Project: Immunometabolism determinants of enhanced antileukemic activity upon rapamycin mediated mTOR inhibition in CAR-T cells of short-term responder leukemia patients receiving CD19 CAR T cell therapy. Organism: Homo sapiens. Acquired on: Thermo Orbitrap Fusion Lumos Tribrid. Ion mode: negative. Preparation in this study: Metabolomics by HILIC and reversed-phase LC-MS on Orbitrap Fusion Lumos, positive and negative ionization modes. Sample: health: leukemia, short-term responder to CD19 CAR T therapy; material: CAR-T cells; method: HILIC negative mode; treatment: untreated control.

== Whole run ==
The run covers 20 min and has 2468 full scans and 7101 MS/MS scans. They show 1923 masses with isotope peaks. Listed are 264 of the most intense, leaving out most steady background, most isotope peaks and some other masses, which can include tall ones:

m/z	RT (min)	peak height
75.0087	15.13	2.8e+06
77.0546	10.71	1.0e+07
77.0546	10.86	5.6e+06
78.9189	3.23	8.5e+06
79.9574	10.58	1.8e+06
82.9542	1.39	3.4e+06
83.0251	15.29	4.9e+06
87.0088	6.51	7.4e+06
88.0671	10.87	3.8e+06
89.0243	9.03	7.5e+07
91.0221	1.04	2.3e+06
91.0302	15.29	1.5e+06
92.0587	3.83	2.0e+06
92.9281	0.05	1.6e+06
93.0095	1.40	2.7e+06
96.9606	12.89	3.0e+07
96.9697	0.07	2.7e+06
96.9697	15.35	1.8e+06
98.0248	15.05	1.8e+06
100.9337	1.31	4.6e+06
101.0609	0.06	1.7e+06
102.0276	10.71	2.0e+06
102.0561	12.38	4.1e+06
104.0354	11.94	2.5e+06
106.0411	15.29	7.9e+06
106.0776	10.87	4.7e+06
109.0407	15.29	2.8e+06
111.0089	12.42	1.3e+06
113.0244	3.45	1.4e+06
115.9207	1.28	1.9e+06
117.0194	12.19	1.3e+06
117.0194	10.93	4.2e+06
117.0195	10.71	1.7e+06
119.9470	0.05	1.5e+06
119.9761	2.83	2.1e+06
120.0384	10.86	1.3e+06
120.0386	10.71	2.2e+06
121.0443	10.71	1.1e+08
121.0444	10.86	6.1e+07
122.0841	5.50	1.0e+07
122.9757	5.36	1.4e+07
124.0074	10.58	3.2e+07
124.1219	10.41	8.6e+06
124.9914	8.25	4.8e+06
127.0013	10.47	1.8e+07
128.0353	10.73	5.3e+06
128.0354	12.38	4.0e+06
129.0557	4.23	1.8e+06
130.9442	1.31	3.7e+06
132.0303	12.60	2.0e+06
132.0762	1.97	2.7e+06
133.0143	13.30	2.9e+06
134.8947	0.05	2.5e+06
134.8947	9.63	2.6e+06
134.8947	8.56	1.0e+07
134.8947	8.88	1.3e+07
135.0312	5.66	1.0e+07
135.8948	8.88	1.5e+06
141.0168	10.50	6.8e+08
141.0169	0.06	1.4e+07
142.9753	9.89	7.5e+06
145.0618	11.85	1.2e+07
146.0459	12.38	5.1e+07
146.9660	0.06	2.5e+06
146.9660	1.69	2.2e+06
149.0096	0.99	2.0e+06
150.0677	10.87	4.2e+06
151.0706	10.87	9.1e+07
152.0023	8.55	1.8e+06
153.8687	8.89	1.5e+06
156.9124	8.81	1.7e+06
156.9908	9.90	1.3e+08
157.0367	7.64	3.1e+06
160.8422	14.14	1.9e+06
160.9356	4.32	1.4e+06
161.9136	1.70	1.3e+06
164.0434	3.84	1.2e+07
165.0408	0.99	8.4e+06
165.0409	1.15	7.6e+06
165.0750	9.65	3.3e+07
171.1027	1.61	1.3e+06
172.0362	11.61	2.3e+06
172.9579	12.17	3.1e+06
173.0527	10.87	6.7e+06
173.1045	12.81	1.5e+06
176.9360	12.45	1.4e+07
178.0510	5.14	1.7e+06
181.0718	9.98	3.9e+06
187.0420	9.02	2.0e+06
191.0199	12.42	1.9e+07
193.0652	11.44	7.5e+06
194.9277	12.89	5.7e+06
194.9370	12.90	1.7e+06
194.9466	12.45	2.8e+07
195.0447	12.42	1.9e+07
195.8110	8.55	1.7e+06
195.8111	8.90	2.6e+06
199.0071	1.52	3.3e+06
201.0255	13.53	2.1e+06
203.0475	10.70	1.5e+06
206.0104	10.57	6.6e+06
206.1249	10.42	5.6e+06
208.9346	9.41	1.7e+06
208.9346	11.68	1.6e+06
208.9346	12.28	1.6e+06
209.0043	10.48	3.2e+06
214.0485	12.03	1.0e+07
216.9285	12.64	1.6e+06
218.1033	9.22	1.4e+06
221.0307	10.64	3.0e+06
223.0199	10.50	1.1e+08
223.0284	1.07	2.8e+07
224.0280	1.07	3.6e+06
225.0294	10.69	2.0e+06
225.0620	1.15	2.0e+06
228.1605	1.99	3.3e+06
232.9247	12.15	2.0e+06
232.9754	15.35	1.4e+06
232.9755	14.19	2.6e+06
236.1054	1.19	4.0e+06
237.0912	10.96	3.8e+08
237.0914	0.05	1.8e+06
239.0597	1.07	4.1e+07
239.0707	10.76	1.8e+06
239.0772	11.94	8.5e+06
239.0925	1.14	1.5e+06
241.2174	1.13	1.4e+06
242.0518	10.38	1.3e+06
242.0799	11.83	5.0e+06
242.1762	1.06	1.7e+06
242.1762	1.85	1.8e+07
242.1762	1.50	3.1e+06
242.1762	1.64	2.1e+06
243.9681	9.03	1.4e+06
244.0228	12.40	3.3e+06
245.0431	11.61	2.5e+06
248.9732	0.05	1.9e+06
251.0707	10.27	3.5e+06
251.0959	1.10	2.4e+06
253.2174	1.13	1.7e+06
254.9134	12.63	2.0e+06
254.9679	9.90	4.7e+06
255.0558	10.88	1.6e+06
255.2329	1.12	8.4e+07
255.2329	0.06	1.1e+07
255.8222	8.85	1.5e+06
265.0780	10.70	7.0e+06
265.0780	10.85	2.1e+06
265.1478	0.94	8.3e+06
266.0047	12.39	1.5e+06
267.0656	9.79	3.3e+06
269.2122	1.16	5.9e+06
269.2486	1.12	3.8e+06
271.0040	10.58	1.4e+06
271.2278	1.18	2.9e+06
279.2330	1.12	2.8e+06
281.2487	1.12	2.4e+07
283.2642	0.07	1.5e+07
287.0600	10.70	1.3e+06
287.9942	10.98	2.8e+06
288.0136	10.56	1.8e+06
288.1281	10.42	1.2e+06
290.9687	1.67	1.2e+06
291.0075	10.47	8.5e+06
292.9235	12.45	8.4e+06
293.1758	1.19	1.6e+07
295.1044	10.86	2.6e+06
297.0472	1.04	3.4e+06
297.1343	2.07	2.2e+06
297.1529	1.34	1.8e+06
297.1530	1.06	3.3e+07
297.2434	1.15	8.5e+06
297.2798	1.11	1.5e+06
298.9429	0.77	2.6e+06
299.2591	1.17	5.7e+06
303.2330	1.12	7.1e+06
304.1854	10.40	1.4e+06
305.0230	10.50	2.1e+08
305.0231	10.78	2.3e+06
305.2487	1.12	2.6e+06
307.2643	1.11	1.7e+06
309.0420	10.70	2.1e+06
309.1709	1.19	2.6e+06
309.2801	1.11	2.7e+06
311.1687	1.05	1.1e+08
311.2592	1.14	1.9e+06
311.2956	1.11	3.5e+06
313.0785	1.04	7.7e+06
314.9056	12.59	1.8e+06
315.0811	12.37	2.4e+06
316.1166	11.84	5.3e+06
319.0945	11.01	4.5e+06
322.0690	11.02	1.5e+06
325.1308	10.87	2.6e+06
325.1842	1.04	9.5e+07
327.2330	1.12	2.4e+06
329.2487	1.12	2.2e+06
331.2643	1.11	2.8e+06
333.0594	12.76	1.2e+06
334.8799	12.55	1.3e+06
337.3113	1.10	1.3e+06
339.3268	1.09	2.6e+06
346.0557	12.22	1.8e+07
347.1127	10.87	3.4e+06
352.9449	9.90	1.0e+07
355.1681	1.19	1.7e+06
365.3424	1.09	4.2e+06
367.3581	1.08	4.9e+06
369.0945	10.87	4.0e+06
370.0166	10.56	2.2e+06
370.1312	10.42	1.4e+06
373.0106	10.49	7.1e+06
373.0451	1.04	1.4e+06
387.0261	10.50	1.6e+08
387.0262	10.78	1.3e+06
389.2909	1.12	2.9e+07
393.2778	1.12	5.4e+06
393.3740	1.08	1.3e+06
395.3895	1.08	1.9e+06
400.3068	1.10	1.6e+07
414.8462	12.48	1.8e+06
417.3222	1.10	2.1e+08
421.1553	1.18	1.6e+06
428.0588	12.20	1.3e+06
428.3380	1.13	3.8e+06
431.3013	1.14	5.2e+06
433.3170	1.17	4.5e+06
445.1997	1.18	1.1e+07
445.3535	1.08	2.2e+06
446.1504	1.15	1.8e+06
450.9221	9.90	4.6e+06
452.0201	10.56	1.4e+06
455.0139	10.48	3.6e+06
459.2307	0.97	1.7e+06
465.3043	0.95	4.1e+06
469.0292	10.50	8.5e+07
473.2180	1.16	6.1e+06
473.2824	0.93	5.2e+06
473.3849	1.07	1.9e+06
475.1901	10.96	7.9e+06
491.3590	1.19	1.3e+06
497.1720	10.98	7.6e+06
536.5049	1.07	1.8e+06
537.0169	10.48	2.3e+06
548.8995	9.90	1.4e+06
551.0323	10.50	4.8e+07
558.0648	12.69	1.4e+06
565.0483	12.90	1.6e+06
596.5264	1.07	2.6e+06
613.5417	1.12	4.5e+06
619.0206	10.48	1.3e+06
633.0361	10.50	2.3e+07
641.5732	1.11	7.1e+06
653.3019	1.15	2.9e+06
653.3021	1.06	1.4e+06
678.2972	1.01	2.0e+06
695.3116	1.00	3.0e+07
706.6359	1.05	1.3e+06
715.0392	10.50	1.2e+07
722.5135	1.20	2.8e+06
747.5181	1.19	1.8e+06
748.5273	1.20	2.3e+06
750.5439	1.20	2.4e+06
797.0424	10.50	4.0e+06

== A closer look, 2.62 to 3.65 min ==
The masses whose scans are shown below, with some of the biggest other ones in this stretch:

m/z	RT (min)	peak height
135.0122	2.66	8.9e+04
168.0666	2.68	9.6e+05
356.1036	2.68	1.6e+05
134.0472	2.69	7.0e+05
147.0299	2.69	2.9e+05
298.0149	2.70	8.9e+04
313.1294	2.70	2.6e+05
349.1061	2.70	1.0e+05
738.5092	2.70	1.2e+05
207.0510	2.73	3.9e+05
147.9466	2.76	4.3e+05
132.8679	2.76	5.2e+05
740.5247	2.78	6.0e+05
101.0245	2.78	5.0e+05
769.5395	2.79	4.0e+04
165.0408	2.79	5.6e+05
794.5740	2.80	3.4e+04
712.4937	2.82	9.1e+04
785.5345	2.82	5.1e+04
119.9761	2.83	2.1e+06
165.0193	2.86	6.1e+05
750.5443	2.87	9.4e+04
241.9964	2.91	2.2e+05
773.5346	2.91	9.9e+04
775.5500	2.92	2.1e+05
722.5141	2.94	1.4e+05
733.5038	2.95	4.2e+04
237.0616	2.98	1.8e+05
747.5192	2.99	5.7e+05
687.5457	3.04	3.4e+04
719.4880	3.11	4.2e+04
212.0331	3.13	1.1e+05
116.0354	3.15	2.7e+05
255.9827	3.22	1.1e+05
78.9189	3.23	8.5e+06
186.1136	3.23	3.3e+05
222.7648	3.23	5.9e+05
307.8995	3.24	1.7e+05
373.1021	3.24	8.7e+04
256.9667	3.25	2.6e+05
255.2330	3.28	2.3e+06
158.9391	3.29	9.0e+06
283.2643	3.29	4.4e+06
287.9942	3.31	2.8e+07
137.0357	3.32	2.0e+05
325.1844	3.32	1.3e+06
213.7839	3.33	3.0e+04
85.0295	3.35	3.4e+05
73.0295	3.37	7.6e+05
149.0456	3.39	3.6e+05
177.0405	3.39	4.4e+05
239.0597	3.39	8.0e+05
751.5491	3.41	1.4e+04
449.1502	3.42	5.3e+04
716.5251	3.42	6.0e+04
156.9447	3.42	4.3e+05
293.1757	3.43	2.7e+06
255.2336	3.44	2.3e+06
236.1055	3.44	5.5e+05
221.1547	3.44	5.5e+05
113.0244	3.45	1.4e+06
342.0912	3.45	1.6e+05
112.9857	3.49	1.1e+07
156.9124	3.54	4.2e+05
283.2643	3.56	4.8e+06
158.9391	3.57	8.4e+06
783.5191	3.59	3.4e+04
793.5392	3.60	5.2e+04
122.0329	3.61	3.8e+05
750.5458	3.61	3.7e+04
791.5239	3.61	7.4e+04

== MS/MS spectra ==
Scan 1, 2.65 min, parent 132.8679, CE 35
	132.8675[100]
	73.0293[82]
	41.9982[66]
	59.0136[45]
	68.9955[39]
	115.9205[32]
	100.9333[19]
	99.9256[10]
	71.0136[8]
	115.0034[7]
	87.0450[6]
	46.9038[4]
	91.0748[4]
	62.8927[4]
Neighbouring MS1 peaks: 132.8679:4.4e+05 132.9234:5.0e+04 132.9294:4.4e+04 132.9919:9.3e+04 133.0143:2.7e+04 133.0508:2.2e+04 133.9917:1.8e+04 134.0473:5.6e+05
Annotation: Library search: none. Formula: undetermined.

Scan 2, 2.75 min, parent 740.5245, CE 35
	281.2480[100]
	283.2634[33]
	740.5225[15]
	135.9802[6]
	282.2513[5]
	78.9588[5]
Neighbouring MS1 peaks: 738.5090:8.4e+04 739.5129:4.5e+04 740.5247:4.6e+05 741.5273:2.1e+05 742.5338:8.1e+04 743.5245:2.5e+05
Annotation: C41H75NO8P-; most likely C41H76NO8P as [M-H]-. No structure assigned. Class: Glycerophospholipids.
Chance of each structure for C41H76NO8P [M-H]-: CCCCCCCCC=CCCCCCCCC(=O)OC(COC(=O)CCCCCCCCCCCCCCCCC)COP(=O)(O)OCC#N (in silico) (0.21) | not listed (0.79)

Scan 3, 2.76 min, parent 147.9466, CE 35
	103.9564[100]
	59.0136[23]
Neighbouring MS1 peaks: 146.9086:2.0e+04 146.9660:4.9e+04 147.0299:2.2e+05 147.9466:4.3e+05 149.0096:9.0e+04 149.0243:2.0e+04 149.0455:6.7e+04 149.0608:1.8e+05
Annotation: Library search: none. Formula: undetermined. Mass differences fit CO2 to 103.9564.

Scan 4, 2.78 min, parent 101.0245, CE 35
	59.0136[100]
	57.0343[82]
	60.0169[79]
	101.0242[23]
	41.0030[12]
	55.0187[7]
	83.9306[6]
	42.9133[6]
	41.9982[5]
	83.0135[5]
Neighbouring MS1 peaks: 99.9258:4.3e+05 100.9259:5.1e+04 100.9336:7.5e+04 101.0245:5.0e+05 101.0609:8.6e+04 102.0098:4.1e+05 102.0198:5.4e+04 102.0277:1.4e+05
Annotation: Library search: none. Formula: undetermined. Mass differences fit C2H2O to 59.0136, CO2 to 57.0343, C2H4O2 to 41.0030. Fragments with one fitting formula: 59.0136 C2H3O2-, 57.0343 C3H5O-, 55.0187 C3H3O-, 41.0030 C2HO-.

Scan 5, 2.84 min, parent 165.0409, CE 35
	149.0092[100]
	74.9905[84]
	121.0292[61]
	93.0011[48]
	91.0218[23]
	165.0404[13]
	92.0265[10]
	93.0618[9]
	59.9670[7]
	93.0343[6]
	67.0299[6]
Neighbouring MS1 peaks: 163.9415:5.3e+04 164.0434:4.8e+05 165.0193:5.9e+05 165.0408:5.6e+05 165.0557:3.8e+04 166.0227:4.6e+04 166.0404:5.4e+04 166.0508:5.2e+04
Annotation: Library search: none. Formula: undetermined. Fragments with one fitting formula: 93.0343 C6H5O-, 67.0299 C3H3N2-. The spectrum may be mixed.

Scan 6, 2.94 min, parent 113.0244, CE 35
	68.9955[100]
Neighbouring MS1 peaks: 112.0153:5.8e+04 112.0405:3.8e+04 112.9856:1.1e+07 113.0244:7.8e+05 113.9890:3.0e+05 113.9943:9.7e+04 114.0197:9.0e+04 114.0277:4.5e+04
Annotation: C5H5O3-; most likely C5H6O3 as [M-H]-. No structure assigned. Some main peaks are unassigned, so the spectrum may be mixed. The spectrum may be mixed.

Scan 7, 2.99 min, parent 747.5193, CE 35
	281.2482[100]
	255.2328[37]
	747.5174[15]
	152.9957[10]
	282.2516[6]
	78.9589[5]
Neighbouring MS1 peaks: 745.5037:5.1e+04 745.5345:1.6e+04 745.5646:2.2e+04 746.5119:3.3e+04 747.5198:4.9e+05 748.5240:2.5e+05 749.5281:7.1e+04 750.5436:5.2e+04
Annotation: [M-H]- of PG 16:0_18:1, C40H77O10P (rule-based lipid annotation). Chain lengths come from the fragments; sn-positions and double-bond positions are open.

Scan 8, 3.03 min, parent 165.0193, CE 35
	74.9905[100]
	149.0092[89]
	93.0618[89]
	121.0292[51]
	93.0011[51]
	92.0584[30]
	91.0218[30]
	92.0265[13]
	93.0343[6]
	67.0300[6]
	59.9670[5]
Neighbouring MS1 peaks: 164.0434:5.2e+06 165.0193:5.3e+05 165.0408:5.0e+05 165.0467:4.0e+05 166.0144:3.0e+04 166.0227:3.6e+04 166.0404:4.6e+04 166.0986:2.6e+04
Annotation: C8H5O4-; most likely C8H6O4 as [M-H]-. No structure assigned. Some main peaks are unassigned, so the spectrum may be mixed. The spectrum may be mixed.

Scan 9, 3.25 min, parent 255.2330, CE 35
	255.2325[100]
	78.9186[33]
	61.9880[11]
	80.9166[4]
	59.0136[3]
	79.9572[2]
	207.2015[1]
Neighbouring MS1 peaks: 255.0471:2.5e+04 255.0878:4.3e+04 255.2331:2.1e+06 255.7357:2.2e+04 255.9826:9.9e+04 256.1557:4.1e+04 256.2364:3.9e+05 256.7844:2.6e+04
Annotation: Ion formula probably C16H31O2-.

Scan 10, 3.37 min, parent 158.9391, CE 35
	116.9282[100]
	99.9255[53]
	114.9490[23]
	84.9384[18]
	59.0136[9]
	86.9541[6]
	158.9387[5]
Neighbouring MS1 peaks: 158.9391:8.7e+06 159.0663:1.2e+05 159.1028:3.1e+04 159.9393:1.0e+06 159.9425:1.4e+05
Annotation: Likely inorganic or metal-containing ion.

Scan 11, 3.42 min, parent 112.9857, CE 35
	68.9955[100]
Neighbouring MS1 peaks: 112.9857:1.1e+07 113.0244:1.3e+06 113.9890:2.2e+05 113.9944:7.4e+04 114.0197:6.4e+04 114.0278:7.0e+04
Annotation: Tentatively Trifluoroacetic acid, O=C(O)C(F)(F)F (C2HF3O2, [M-H]-).
Chance of each structure for C2HF3O2 [M-H]-: Trifluoroacetic acid, O=C(O)C(F)(F)F (0.65) | not listed (0.35)

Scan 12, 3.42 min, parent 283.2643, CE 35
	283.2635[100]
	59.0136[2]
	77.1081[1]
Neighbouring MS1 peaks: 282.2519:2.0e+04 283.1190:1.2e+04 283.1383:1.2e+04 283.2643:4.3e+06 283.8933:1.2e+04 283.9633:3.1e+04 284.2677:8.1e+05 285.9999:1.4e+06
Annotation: The ion is C18H35O2-. This scan alone may not settle the call.
Chance of each structure for C18H36O2 [M-H]-: Palmityl acetate, CCCCCCCCCCCCCCCCOC(C)=O (0.18) | not listed (0.82)

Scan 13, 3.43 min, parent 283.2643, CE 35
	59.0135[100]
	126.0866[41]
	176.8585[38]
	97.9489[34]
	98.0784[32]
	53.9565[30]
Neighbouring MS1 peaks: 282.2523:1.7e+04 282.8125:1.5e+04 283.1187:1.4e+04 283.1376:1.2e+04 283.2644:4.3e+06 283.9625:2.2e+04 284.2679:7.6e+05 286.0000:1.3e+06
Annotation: C18H35O2-; most likely C18H36O2 as [M-H]-. No structure assigned. Some main peaks are unassigned, so the spectrum may be mixed.

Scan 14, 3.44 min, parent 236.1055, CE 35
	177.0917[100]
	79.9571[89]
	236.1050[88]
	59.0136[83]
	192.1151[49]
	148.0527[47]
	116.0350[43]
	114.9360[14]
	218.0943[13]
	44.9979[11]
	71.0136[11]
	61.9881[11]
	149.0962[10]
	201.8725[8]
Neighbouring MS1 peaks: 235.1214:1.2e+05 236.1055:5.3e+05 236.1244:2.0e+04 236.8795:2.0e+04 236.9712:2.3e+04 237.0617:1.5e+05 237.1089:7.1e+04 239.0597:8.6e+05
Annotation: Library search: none. Formula: undetermined. Mass differences fit H2O to 218.0943, CO2 to 192.1151. Fragments with one fitting formula: 116.0350 C4H6NO3-, 71.0136 C3H3O2-, 59.0136 C2H3O2-.

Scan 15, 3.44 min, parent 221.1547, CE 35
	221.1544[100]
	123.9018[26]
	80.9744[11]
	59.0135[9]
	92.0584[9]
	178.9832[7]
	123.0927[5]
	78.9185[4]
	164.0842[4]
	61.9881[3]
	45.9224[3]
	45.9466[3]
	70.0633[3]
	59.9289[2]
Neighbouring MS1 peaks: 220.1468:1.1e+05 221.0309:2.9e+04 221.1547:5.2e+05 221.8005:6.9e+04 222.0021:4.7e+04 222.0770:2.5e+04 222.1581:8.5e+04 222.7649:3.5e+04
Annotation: The ion is C14H21O2-.

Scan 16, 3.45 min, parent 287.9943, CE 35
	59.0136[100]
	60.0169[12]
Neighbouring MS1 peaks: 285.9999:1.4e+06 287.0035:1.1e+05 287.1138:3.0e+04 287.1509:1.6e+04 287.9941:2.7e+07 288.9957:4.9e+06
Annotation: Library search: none. Tentative formulas, best first: C8H8N3O5P2- 0.36. Fragments with one fitting formula: 59.0136 C2H3O2-.

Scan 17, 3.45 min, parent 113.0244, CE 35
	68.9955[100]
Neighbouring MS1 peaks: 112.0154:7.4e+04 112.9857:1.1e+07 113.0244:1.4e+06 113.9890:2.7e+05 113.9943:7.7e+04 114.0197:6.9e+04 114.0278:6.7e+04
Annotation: C5H5O3-; most likely C5H6O3 as [M-H]-. No structure assigned. Some main peaks are unassigned, so the spectrum may be mixed. The spectrum may be mixed.

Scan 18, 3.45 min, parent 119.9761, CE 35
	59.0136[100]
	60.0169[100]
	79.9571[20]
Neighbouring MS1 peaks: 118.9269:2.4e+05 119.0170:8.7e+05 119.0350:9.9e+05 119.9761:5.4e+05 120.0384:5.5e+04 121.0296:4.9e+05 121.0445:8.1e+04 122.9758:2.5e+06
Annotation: Ion formula probably C2H2NO3S-. Some main peaks are unassigned, so the spectrum may be mixed.

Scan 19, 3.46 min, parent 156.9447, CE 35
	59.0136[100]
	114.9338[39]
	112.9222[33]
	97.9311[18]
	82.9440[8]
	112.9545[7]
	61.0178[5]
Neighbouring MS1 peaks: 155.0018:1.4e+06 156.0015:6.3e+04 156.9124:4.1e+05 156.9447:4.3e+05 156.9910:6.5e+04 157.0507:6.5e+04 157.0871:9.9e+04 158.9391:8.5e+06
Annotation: Likely nickel adduct ion: NiC5H2NNa-. The spectrum may be mixed.

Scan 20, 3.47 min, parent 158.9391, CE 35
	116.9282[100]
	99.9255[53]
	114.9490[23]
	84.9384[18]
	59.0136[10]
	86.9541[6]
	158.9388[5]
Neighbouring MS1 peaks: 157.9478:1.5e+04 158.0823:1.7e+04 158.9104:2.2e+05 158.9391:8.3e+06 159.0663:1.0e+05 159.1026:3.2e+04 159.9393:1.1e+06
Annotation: Likely inorganic or metal-containing ion.

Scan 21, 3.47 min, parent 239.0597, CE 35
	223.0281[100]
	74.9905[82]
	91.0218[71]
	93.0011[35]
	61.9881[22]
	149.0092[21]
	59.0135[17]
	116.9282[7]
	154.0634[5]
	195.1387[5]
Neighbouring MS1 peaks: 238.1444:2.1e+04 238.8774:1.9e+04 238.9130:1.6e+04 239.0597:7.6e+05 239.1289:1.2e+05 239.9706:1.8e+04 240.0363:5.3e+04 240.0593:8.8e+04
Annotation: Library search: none. Tentative formulas, best first: C8H15O6S- 0.86. Mass differences fit C6H10O4 to 93.0011. Fragments with one fitting formula: 59.0135 C2H3O2-.

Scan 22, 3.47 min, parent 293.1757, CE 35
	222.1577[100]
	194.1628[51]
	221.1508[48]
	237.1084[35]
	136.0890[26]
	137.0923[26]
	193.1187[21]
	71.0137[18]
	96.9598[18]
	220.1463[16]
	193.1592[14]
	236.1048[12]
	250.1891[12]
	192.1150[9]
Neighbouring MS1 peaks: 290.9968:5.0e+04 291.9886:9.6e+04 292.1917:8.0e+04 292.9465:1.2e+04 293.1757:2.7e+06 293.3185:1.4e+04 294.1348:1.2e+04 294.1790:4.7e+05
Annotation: Ion formula probably C17H25O4-. Some main peaks are unassigned, so the spectrum may be mixed.

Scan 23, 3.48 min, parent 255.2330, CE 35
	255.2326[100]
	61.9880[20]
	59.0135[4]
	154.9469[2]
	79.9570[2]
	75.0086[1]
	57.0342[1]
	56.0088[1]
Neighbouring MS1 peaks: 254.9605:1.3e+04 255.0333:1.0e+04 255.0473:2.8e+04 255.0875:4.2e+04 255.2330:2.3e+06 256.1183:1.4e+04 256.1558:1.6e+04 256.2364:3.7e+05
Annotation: The ion is C16H31O2-.

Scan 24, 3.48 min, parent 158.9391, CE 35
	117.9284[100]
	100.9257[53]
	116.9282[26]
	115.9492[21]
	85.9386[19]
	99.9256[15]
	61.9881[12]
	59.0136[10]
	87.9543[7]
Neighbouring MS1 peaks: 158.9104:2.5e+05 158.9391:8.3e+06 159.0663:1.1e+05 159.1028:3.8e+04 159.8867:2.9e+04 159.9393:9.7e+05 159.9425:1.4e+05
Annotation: Likely inorganic or metal-containing ion.

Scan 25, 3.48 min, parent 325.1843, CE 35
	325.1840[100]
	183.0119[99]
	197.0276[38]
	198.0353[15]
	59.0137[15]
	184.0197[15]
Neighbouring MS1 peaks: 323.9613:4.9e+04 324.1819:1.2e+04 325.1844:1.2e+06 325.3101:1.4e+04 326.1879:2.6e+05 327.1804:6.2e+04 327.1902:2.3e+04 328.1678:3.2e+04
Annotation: [M-H]- of C18H30O3S; a weak lead is 4-dodecan-6-ylbenzenesulfonic acid, CCCCCCC(CCCCC)c1ccc(S(=O)(=O)O)cc1 or something close to it. Class: Benzene and substituted derivatives.

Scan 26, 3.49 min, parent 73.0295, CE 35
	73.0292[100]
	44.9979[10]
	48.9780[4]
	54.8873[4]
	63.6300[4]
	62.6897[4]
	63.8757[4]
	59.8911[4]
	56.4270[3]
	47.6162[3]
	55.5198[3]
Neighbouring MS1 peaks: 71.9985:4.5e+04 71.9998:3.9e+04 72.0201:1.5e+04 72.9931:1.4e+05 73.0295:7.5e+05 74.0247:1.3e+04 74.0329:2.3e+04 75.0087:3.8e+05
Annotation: The ion is C3H5O2-.

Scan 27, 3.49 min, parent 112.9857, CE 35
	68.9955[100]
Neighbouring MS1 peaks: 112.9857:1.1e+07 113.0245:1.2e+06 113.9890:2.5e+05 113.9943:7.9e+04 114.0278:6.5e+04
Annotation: Tentatively Trifluoroacetic acid, O=C(O)C(F)(F)F (C2HF3O2, [M-H]-).
Chance of each structure for C2HF3O2 [M-H]-: Trifluoroacetic acid, O=C(O)C(F)(F)F (0.65) | not listed (0.35)

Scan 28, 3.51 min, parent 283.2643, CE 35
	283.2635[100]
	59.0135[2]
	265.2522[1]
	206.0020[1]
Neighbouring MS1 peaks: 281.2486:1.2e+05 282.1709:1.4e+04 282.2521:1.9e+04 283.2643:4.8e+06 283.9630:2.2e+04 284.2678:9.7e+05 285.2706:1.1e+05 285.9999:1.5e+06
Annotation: C18H35O2-; most likely C18H36O2 as [M-H]-. No structure assigned.
Chance of each structure for C18H36O2 [M-H]-: Palmityl acetate, CCCCCCCCCCCCCCCCOC(C)=O (0.28) | not listed (0.72)

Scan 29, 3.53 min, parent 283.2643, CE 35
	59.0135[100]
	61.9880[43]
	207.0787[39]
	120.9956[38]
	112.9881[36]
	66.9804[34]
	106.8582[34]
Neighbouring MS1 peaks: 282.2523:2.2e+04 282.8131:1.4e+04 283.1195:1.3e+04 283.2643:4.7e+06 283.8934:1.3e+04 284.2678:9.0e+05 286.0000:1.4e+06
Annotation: The ion is C18H35O2-. Some main peaks are unassigned, so the spectrum may be mixed.

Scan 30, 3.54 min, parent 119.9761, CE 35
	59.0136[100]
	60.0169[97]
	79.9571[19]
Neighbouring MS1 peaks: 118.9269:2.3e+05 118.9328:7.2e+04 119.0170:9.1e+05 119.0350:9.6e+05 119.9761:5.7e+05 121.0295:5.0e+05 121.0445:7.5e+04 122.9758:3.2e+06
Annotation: Ion formula probably C2H2NO3S-. Some main peaks are unassigned, so the spectrum may be mixed.

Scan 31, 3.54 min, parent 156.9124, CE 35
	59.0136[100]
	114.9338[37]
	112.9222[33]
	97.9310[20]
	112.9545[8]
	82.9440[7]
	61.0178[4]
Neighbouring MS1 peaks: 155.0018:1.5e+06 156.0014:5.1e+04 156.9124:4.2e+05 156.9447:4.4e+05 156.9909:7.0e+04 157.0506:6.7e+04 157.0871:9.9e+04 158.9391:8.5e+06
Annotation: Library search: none. Formula: undetermined. Mass differences fit CO2 to 112.9222. The spectrum may be mixed.

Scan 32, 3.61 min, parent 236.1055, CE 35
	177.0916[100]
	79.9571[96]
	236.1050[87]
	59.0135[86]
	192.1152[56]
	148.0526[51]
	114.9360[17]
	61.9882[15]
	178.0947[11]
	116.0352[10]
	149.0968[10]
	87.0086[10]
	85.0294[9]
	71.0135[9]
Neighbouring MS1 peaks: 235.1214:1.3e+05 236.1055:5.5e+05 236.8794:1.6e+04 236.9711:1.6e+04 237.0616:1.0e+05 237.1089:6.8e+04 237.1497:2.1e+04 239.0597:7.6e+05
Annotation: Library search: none. Formula: undetermined. Mass differences fit CO2 to 192.1152. Fragments with one fitting formula: 116.0352 C4H6NO3-, 87.0086 C3H3O3-, 85.0294 C4H5O2-, 71.0135 C3H3O2-, 59.0135 C2H3O2-.

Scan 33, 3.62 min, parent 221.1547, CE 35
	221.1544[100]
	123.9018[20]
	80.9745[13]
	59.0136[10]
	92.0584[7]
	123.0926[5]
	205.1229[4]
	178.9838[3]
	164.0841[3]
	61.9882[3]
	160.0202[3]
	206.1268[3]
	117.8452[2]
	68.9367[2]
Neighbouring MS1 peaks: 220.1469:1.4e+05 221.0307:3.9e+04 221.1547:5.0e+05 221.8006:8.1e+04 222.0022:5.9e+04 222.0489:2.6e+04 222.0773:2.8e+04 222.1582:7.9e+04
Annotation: The ion is C14H21O2-.

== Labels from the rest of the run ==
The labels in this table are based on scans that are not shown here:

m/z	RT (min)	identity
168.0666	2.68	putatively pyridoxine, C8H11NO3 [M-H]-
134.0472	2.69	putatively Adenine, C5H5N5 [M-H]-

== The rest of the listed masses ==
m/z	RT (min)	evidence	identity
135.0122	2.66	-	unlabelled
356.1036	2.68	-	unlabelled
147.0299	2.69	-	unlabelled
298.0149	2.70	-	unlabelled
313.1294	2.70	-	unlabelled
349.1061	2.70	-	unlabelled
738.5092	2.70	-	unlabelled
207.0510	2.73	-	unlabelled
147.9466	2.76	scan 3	unlabelled
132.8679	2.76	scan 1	unlabelled
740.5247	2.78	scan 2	probably C41H76NO8P [M-H]-
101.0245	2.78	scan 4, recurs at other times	unlabelled (perhaps background, or a peak's tail)
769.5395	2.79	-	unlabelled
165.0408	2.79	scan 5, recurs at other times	unlabelled (perhaps background, or a peak's tail)
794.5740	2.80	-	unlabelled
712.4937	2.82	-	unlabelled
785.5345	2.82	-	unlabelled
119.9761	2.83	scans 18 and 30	tentatively C2H2NO3S- (the spectrum may be mixed)
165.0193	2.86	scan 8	probably C8H6O4 [M-H]- (the spectrum may be mixed)
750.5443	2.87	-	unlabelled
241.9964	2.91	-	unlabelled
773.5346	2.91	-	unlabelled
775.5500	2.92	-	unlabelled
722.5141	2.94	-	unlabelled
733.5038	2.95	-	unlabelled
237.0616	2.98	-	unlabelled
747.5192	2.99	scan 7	PG 16:0_18:1 or its isomer BMP, C40H77O10P [M-H]-
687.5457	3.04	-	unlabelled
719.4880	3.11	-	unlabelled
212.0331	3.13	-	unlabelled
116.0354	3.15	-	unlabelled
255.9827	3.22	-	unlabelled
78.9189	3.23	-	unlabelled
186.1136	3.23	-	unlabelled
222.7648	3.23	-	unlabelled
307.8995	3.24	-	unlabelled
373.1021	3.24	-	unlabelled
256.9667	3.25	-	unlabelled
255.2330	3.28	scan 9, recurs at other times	tentatively C16H31O2- (perhaps background, or a peak's tail)
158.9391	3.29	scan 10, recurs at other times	probably an inorganic or metal-containing ion (perhaps background, or a peak's tail)
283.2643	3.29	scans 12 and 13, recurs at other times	probably C18H36O2 [M-H]- (the spectrum may be mixed) (perhaps background, or a peak's tail)
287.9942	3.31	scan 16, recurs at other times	unlabelled (perhaps background, or a peak's tail)
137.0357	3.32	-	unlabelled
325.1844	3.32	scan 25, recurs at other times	tentatively 4-dodecan-6-ylbenzenesulfonic acid or an isomer, C18H30O3S [M-H]-, usually a lab contaminant (perhaps background, or a peak's tail)
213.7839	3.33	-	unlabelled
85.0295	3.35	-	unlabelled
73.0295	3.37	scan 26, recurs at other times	probably C3H5O2- (perhaps background, or a peak's tail)
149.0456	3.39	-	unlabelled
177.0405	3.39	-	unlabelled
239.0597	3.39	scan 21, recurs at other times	unlabelled (perhaps background, or a peak's tail)
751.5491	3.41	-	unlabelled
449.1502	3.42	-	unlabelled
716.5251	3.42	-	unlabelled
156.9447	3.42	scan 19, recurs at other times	probably a nickel adduct ion (perhaps background, or a peak's tail)
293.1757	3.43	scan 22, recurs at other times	tentatively C17H25O4- (the spectrum may be mixed) (perhaps background, or a peak's tail)
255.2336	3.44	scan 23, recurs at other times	probably C16H31O2- (perhaps background, or a peak's tail)
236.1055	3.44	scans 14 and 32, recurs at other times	unlabelled (perhaps background, or a peak's tail)
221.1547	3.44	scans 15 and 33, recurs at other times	probably C14H21O2- (perhaps background, or a peak's tail)
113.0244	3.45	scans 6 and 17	probably C5H6O3 [M-H]- (the spectrum may be mixed)
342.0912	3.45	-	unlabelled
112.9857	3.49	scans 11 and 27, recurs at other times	tentatively Trifluoroacetic acid, C2HF3O2 [M-H]-, usually a lab contaminant (perhaps background, or a peak's tail)
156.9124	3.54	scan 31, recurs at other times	unlabelled (perhaps background, or a peak's tail)
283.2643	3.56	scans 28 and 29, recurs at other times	probably C18H36O2 [M-H]- (perhaps background, or a peak's tail)
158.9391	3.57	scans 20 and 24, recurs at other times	probably an inorganic or metal-containing ion (perhaps background, or a peak's tail)
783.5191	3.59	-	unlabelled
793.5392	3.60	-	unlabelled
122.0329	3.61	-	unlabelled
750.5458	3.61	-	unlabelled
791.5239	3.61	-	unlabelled